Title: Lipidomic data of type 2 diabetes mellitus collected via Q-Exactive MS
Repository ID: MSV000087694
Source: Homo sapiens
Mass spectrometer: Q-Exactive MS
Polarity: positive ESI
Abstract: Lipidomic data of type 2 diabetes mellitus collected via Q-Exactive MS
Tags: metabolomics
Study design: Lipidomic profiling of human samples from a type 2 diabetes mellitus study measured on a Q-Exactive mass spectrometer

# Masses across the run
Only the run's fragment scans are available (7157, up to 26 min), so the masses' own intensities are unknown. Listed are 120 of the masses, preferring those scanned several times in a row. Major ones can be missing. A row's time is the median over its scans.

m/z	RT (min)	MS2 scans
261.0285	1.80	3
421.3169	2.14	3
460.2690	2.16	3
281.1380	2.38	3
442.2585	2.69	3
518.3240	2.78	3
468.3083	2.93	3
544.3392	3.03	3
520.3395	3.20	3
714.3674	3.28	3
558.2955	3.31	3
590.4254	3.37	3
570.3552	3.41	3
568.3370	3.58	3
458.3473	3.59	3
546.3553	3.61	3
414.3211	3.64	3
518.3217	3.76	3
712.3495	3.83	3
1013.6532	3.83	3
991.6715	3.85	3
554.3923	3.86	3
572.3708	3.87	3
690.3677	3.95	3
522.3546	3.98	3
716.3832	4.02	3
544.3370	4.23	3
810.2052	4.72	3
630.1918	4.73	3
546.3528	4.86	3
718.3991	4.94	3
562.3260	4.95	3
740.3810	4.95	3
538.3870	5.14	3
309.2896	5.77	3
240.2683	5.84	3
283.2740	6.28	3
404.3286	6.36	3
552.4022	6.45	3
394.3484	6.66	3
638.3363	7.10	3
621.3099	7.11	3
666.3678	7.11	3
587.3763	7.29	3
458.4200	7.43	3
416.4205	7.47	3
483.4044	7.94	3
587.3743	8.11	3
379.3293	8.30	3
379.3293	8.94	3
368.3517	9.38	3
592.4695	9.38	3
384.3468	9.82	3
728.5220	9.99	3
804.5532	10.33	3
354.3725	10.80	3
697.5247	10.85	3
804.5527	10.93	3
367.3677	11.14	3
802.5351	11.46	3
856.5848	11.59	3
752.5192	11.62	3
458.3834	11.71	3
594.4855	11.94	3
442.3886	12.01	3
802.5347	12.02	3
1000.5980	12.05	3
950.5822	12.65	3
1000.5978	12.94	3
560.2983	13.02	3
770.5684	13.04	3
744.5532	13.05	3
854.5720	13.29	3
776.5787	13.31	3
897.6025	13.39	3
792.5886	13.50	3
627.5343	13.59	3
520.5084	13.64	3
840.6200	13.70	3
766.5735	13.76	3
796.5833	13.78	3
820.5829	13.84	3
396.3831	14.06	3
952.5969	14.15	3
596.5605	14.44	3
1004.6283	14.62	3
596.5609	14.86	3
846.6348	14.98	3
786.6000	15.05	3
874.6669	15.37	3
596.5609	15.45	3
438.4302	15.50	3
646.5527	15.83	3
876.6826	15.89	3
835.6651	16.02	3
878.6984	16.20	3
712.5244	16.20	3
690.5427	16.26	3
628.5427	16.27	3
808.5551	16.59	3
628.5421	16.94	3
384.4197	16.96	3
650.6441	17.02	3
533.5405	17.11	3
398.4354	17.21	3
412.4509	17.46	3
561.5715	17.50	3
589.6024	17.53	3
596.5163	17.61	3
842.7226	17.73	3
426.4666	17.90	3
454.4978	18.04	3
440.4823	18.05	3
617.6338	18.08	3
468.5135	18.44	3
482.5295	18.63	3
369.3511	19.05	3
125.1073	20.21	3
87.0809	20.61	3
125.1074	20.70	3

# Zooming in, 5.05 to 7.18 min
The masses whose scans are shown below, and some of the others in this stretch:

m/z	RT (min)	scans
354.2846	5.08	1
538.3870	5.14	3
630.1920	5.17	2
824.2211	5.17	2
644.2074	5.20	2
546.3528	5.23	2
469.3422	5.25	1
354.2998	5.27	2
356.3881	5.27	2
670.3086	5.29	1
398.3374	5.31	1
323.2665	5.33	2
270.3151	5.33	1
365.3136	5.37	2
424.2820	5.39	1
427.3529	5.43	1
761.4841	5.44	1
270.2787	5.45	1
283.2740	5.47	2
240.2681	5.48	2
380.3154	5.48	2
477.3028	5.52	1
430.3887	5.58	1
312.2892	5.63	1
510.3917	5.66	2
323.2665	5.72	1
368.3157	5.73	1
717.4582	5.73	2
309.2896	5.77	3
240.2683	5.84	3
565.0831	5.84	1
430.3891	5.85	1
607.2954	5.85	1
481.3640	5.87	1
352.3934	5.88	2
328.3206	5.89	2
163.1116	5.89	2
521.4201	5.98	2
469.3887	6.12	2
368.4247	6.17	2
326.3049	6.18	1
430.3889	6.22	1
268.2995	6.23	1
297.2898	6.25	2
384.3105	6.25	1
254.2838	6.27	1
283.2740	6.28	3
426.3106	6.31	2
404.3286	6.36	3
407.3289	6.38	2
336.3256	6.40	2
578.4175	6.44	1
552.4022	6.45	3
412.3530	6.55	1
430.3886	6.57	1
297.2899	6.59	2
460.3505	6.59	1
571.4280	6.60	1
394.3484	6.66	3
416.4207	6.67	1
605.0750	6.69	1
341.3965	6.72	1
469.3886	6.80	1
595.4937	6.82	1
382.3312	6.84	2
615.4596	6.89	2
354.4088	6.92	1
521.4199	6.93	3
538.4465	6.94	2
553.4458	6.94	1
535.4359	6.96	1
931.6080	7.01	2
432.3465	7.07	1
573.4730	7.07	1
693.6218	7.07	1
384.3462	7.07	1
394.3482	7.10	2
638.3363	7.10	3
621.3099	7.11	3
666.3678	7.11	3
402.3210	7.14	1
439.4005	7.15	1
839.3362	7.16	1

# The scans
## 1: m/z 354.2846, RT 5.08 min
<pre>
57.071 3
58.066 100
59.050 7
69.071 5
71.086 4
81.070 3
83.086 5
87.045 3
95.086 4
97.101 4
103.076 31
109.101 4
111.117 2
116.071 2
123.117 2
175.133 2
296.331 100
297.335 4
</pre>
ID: Ion formula probably C17H40NO6+. A better scan would help confirm this. Confidence 0.84.

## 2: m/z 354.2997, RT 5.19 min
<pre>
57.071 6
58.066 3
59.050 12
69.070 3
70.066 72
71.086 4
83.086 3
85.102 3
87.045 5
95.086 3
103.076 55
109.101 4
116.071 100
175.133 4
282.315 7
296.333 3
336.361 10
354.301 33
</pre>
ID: The ion is C21H40NO3+. Confidence 1.00.

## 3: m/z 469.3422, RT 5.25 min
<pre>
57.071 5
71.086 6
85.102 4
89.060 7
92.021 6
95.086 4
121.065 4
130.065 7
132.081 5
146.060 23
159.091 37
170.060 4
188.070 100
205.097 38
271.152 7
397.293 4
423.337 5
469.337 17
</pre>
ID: Assigned ions: 205.097 C11H13N2O2+, 188.070 C11H10NO2+. C29H45N2O3+; most likely C29H44N2O3 as [M+H]+. No structure assigned. Confidence 0.96. Likely class: Carboxylic acids and derivatives.

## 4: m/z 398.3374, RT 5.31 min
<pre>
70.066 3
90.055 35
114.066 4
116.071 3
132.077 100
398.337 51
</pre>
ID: Peaks explained: 132.077 C4H10N3O2+, 114.066 C4H8N3O+, 90.055 C3H8NO2+. C22H44N3O3+; most likely C22H43N3O3 as [M+H]+. No structure assigned. Confidence 0.98. Likely class: Carboxylic acids and derivatives.
Chance of each structure for C22H43N3O3 [M+H]+:
2-[methyl-(N-octadecanoylcarbamimidoyl)amino]acetic acid, CCCCCCCCCCCCCCCCCC(=O)NC(=N)N(C)CC(=O)O, p=0.10
none of these, p=0.90

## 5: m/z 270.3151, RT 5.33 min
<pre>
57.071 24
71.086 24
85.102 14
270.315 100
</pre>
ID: The ion is C18H40N+. Confidence 1.00. Likely class: Organonitrogen compounds.

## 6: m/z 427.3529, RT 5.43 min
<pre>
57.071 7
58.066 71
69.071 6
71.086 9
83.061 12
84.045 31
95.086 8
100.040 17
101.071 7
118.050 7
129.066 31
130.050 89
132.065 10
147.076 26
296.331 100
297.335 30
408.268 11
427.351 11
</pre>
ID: C24H47N2O4+; most likely C24H46N2O4 as [M+H]+. No structure assigned. Confidence 0.97. Likely class: Carboxylic acids and derivatives.

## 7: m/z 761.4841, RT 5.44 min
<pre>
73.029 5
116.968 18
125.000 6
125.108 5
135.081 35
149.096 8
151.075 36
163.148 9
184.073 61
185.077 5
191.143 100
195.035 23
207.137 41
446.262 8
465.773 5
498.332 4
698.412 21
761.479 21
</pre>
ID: Fragments with one fitting formula: 163.148 C12H19+, 149.096 C10H13O+, 135.081 C9H11O+, 125.108 C7H13N2+.

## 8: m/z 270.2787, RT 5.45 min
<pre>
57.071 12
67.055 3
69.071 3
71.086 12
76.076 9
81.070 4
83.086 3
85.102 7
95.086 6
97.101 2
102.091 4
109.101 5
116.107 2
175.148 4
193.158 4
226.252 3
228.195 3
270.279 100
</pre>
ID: The ion is C17H36NO+. Confidence 0.94.

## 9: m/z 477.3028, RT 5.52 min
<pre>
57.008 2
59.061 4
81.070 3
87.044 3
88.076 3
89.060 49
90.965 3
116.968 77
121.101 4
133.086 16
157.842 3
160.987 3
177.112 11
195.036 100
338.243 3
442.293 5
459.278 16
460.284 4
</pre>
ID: Fragments with one fitting formula: 133.086 C6H13O3+, 89.060 C4H9O2+. Commonly read as 133.086 (polyethylene glycol unit), 89.060 (polyethylene glycol unit), though other structures fit.

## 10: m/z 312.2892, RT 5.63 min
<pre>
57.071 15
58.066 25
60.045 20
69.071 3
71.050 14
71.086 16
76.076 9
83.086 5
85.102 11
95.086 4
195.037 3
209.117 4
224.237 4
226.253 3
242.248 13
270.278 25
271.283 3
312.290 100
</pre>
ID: The ion is C19H38NO2+. Confidence 0.98.

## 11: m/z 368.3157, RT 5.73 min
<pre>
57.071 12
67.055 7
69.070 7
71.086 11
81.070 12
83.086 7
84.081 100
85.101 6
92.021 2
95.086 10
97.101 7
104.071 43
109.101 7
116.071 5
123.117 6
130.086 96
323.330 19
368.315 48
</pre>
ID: The ion is C22H42NO3+. Confidence 1.00. Likely class: Carboxylic acids and derivatives. May be an in-source fragment.

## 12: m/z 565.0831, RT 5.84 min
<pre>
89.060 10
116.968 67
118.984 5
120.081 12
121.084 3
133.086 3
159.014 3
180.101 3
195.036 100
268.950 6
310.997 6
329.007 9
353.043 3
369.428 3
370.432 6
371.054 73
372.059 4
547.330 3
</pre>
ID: The ion is best explained as C27H14FN8O4S+.

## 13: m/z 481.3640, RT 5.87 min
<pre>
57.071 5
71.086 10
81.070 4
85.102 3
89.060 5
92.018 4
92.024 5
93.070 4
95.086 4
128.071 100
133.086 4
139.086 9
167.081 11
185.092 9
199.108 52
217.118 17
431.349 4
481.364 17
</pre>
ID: Ion formula probably C30H50NaO3+. This ion alone may not settle the call. Much of the strong signal is not assigned to this ion.

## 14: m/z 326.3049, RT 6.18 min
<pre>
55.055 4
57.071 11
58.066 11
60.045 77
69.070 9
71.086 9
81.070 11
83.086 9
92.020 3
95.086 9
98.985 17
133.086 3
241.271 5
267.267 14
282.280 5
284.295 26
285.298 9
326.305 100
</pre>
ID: The ion is C20H40NO2+. Confidence 1.00.

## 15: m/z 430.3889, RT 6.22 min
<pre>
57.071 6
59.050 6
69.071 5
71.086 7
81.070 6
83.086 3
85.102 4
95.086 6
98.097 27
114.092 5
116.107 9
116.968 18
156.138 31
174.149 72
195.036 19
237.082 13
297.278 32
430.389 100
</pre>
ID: Peaks explained: 174.149 C9H20NO2+, 156.138 C9H18NO+, 116.107 C6H14NO+, 98.097 C6H12N+. C25H52NO4+; most likely C25H51NO4 as [M+H]+. No structure assigned. Confidence 0.94. Likely class: Fatty Acyls.
Chance of each structure for C25H51NO4 [M+H]+:
CCCCCCCCCCCCCCCC(=O)OC(C)CN(CC(C)O)CC(C)O (in silico), p=0.19
none of these, p=0.81

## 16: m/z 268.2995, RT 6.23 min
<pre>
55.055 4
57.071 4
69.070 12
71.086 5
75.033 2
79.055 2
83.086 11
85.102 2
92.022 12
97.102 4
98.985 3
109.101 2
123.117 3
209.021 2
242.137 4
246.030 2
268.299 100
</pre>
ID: The ion is C18H38N+. Confidence 1.00.

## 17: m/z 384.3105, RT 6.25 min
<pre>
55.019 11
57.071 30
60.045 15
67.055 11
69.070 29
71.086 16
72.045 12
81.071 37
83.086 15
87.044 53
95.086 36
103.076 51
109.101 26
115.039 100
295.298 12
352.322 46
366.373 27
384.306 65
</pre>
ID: Fragments with one fitting formula: 115.039 C5H7O3+, 103.076 C5H11O2+, 95.086 C7H11+, 87.044 C4H7O2+, 81.071 C6H9+. Formula candidates: C22H42NO4+ 0.82. If right, neutral C22H41NO4, [M+H]+.

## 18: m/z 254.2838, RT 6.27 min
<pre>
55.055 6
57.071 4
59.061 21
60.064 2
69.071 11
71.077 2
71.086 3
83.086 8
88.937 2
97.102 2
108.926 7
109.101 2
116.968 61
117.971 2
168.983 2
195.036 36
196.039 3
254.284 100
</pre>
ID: Fragments with one fitting formula: 83.086 C6H11+, 71.086 C5H11+, 69.071 C5H9+, 55.055 C4H7+.

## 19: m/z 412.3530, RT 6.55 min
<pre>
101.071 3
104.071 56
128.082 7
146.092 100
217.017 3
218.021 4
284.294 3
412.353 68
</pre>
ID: C23H46N3O3+; most likely C23H45N3O3 as [M+H]+. No structure assigned. Confidence 0.96.
Chance of each structure for C23H45N3O3 [M+H]+:
CCCCCCCCCCCCCCCCCC(=O)NC(=N)N(C)CC(=O)OC (in silico), p=0.13
CCCCCCCCCCCCCCCCCC(=O)N(CCCC(=O)O)C(=N)N (in silico), p=0.03
none of these, p=0.84

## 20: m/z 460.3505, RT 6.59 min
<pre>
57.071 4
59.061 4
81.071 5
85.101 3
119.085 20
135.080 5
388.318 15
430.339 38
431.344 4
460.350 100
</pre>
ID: Fragments with one fitting formula: 119.085 C9H11+, 85.101 C6H13+, 81.071 C6H9+, 59.061 C2H7N2+.

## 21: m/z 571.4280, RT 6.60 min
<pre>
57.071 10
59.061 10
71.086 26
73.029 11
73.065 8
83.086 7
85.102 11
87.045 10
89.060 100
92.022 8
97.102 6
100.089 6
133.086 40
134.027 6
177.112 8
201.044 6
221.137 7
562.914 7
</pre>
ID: Fragments with one fitting formula: 89.060 C4H9O2+, 87.045 C4H7O2+, 85.102 C6H13+, 73.029 C3H5O2+, 71.086 C5H11+. Commonly read as 89.060 (polyethylene glycol unit), though other structures fit.

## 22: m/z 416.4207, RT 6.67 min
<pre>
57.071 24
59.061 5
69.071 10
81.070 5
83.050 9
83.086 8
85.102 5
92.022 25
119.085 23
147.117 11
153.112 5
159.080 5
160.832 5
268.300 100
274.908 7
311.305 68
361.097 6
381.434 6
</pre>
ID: Fragments with one fitting formula: 147.117 C11H15+, 119.085 C9H11+, 83.086 C6H11+, 83.050 C5H7O+, 69.071 C5H9+.

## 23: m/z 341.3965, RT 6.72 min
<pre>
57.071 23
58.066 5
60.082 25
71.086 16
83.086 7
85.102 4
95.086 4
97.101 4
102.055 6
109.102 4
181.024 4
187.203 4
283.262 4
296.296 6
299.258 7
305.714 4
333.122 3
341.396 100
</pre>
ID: Fragments with one fitting formula: 102.055 C4H8NO2+, 95.086 C7H11+, 83.086 C6H11+, 71.086 C5H11+, 57.071 C4H9+.

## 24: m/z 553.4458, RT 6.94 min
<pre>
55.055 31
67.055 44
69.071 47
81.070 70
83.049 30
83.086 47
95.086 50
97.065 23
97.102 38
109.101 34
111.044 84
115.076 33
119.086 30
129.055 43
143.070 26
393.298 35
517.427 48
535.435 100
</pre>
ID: Peaks explained: 535.435 C33H59O5+, 111.044 C6H7O2+, 95.086 C7H11+, 81.070 C6H9+. The ion is best explained as C33H61O6+.

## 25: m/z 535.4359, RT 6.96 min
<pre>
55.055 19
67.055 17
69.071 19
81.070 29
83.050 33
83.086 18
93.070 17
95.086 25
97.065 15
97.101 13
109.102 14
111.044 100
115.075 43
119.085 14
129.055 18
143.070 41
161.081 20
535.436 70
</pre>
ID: Level 4: C33H59O5+.

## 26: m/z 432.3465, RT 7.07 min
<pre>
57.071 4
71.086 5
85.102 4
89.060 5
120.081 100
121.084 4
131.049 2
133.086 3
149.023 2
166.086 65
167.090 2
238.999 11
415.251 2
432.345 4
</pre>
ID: Marker ions: 120.081 phenylalanine immonium. [M+H]+ of C27H45NO3; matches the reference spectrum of c1ccccc1CC(NC(=O)CCCCCCCCCCCCCCCCC)C(=O)O. The spectrum does not place double bonds or branches.

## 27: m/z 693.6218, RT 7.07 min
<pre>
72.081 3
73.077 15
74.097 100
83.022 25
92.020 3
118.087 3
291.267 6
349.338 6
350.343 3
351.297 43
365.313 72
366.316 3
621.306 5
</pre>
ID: Fragments with one fitting formula: 74.097 C4H12N+, 73.077 C3H9N2+.

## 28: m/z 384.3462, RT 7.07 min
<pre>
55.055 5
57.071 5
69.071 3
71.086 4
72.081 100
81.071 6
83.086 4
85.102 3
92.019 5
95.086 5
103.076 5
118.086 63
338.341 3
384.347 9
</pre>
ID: C23H46NO3+; most likely C23H45NO3 as [M+H]+. No structure assigned. Confidence 0.98.
Chance of each structure for C23H45NO3 [M+H]+:
2-(octadecanoylamino)pentanoic acid, CCCCCCCCCCCCCCCCCC(=O)NC(CCC)C(=O)O, p=0.07
N-Stearoyl valine, CCCCCCCCCCCCCCCCCC(=O)NC(C(=O)O)C(C)C, p=0.04
none of these, p=0.89

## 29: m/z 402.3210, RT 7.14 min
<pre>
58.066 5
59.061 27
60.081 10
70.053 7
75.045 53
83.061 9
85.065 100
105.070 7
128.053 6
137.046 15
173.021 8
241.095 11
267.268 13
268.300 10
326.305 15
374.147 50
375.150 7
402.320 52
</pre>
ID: Fragments with one fitting formula: 137.046 C5H5N4O+, 85.065 C5H9O+, 83.061 C4H7N2+, 75.045 C3H7O2+, 60.081 C3H10N+.

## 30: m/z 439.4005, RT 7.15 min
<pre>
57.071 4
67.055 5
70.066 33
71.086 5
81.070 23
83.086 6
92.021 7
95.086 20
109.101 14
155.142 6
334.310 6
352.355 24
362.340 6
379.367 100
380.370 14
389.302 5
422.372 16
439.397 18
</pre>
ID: Fragments with one fitting formula: 109.101 C8H13+, 95.086 C7H11+, 83.086 C6H11+, 81.070 C6H9+, 67.055 C5H7+.

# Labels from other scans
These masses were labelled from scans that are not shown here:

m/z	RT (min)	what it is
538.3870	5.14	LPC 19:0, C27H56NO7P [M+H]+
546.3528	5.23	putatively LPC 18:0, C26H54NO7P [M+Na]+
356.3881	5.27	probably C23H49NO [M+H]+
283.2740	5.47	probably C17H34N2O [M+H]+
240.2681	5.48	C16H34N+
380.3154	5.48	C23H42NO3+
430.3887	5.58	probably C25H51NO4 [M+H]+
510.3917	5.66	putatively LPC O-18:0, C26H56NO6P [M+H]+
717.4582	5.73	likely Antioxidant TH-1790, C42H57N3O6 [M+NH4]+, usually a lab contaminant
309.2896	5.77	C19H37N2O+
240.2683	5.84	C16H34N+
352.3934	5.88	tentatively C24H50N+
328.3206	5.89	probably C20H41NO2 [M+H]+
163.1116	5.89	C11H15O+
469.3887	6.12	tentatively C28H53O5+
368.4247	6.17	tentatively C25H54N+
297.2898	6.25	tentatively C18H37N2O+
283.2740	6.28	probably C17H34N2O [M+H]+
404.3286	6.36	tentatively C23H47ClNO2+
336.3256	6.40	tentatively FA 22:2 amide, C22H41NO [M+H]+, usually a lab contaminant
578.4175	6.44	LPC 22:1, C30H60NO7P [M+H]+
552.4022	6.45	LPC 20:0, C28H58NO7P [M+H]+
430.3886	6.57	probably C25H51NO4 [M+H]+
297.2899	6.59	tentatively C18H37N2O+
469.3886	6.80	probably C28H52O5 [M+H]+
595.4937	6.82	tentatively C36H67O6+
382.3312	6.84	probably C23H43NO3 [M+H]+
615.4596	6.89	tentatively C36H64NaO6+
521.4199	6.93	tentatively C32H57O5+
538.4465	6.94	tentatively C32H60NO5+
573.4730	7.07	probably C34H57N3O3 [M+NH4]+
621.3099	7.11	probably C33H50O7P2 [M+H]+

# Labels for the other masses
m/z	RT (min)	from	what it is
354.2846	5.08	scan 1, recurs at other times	tentatively C17H40NO6+ (perhaps background, or a peak's tail)
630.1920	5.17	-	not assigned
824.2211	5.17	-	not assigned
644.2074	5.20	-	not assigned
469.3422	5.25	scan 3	probably C29H44N2O3 [M+H]+
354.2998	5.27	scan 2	C21H40NO3+
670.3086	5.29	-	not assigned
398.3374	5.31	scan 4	probably C22H43N3O3 [M+H]+
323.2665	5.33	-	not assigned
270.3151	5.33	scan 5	C18H40N+
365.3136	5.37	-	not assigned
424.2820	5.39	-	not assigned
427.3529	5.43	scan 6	probably C24H46N2O4 [M+H]+
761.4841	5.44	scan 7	not assigned
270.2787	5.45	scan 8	C17H36NO+
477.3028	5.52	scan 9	not assigned
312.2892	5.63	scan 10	C19H38NO2+
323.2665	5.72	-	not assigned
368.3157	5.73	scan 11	C22H42NO3+
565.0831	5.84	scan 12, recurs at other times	C27H14FN8O4S+ (perhaps background, or a peak's tail)
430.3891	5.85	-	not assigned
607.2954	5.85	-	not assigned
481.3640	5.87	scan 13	tentatively C30H50NaO3+ (the spectrum may be mixed)
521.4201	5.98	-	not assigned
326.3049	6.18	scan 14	C20H40NO2+
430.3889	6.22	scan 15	probably C25H51NO4 [M+H]+
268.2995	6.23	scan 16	C18H38N+
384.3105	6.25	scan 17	not assigned
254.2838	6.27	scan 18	not assigned
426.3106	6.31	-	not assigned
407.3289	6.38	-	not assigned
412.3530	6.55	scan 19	probably C23H45N3O3 [M+H]+
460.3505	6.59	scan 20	not assigned
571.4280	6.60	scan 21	not assigned
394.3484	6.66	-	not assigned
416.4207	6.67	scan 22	not assigned
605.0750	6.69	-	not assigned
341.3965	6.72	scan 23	not assigned
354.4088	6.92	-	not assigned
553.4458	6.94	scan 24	C33H61O6+
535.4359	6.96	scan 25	C33H59O5+
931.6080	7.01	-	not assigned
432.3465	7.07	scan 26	putatively CCCCCCCCCCCCCCCCCC(=O)NC(Cc1ccccc1)C(=O)O or an isomer, C27H45NO3 [M+H]+
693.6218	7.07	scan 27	not assigned
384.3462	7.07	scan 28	probably C23H45NO3 [M+H]+
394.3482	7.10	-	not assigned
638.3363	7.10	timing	probably [M+NH4]+ of the molecule that gives 621.3099 (C33H50O7P2)
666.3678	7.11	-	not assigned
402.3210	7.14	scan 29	not assigned
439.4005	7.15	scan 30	not assigned
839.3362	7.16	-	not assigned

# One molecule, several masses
- At 7.11 min, 2 masses probably come from one molecule, C33H50O7P2: 621.3099 [M+H]+ and 638.3363 [M+NH4]+.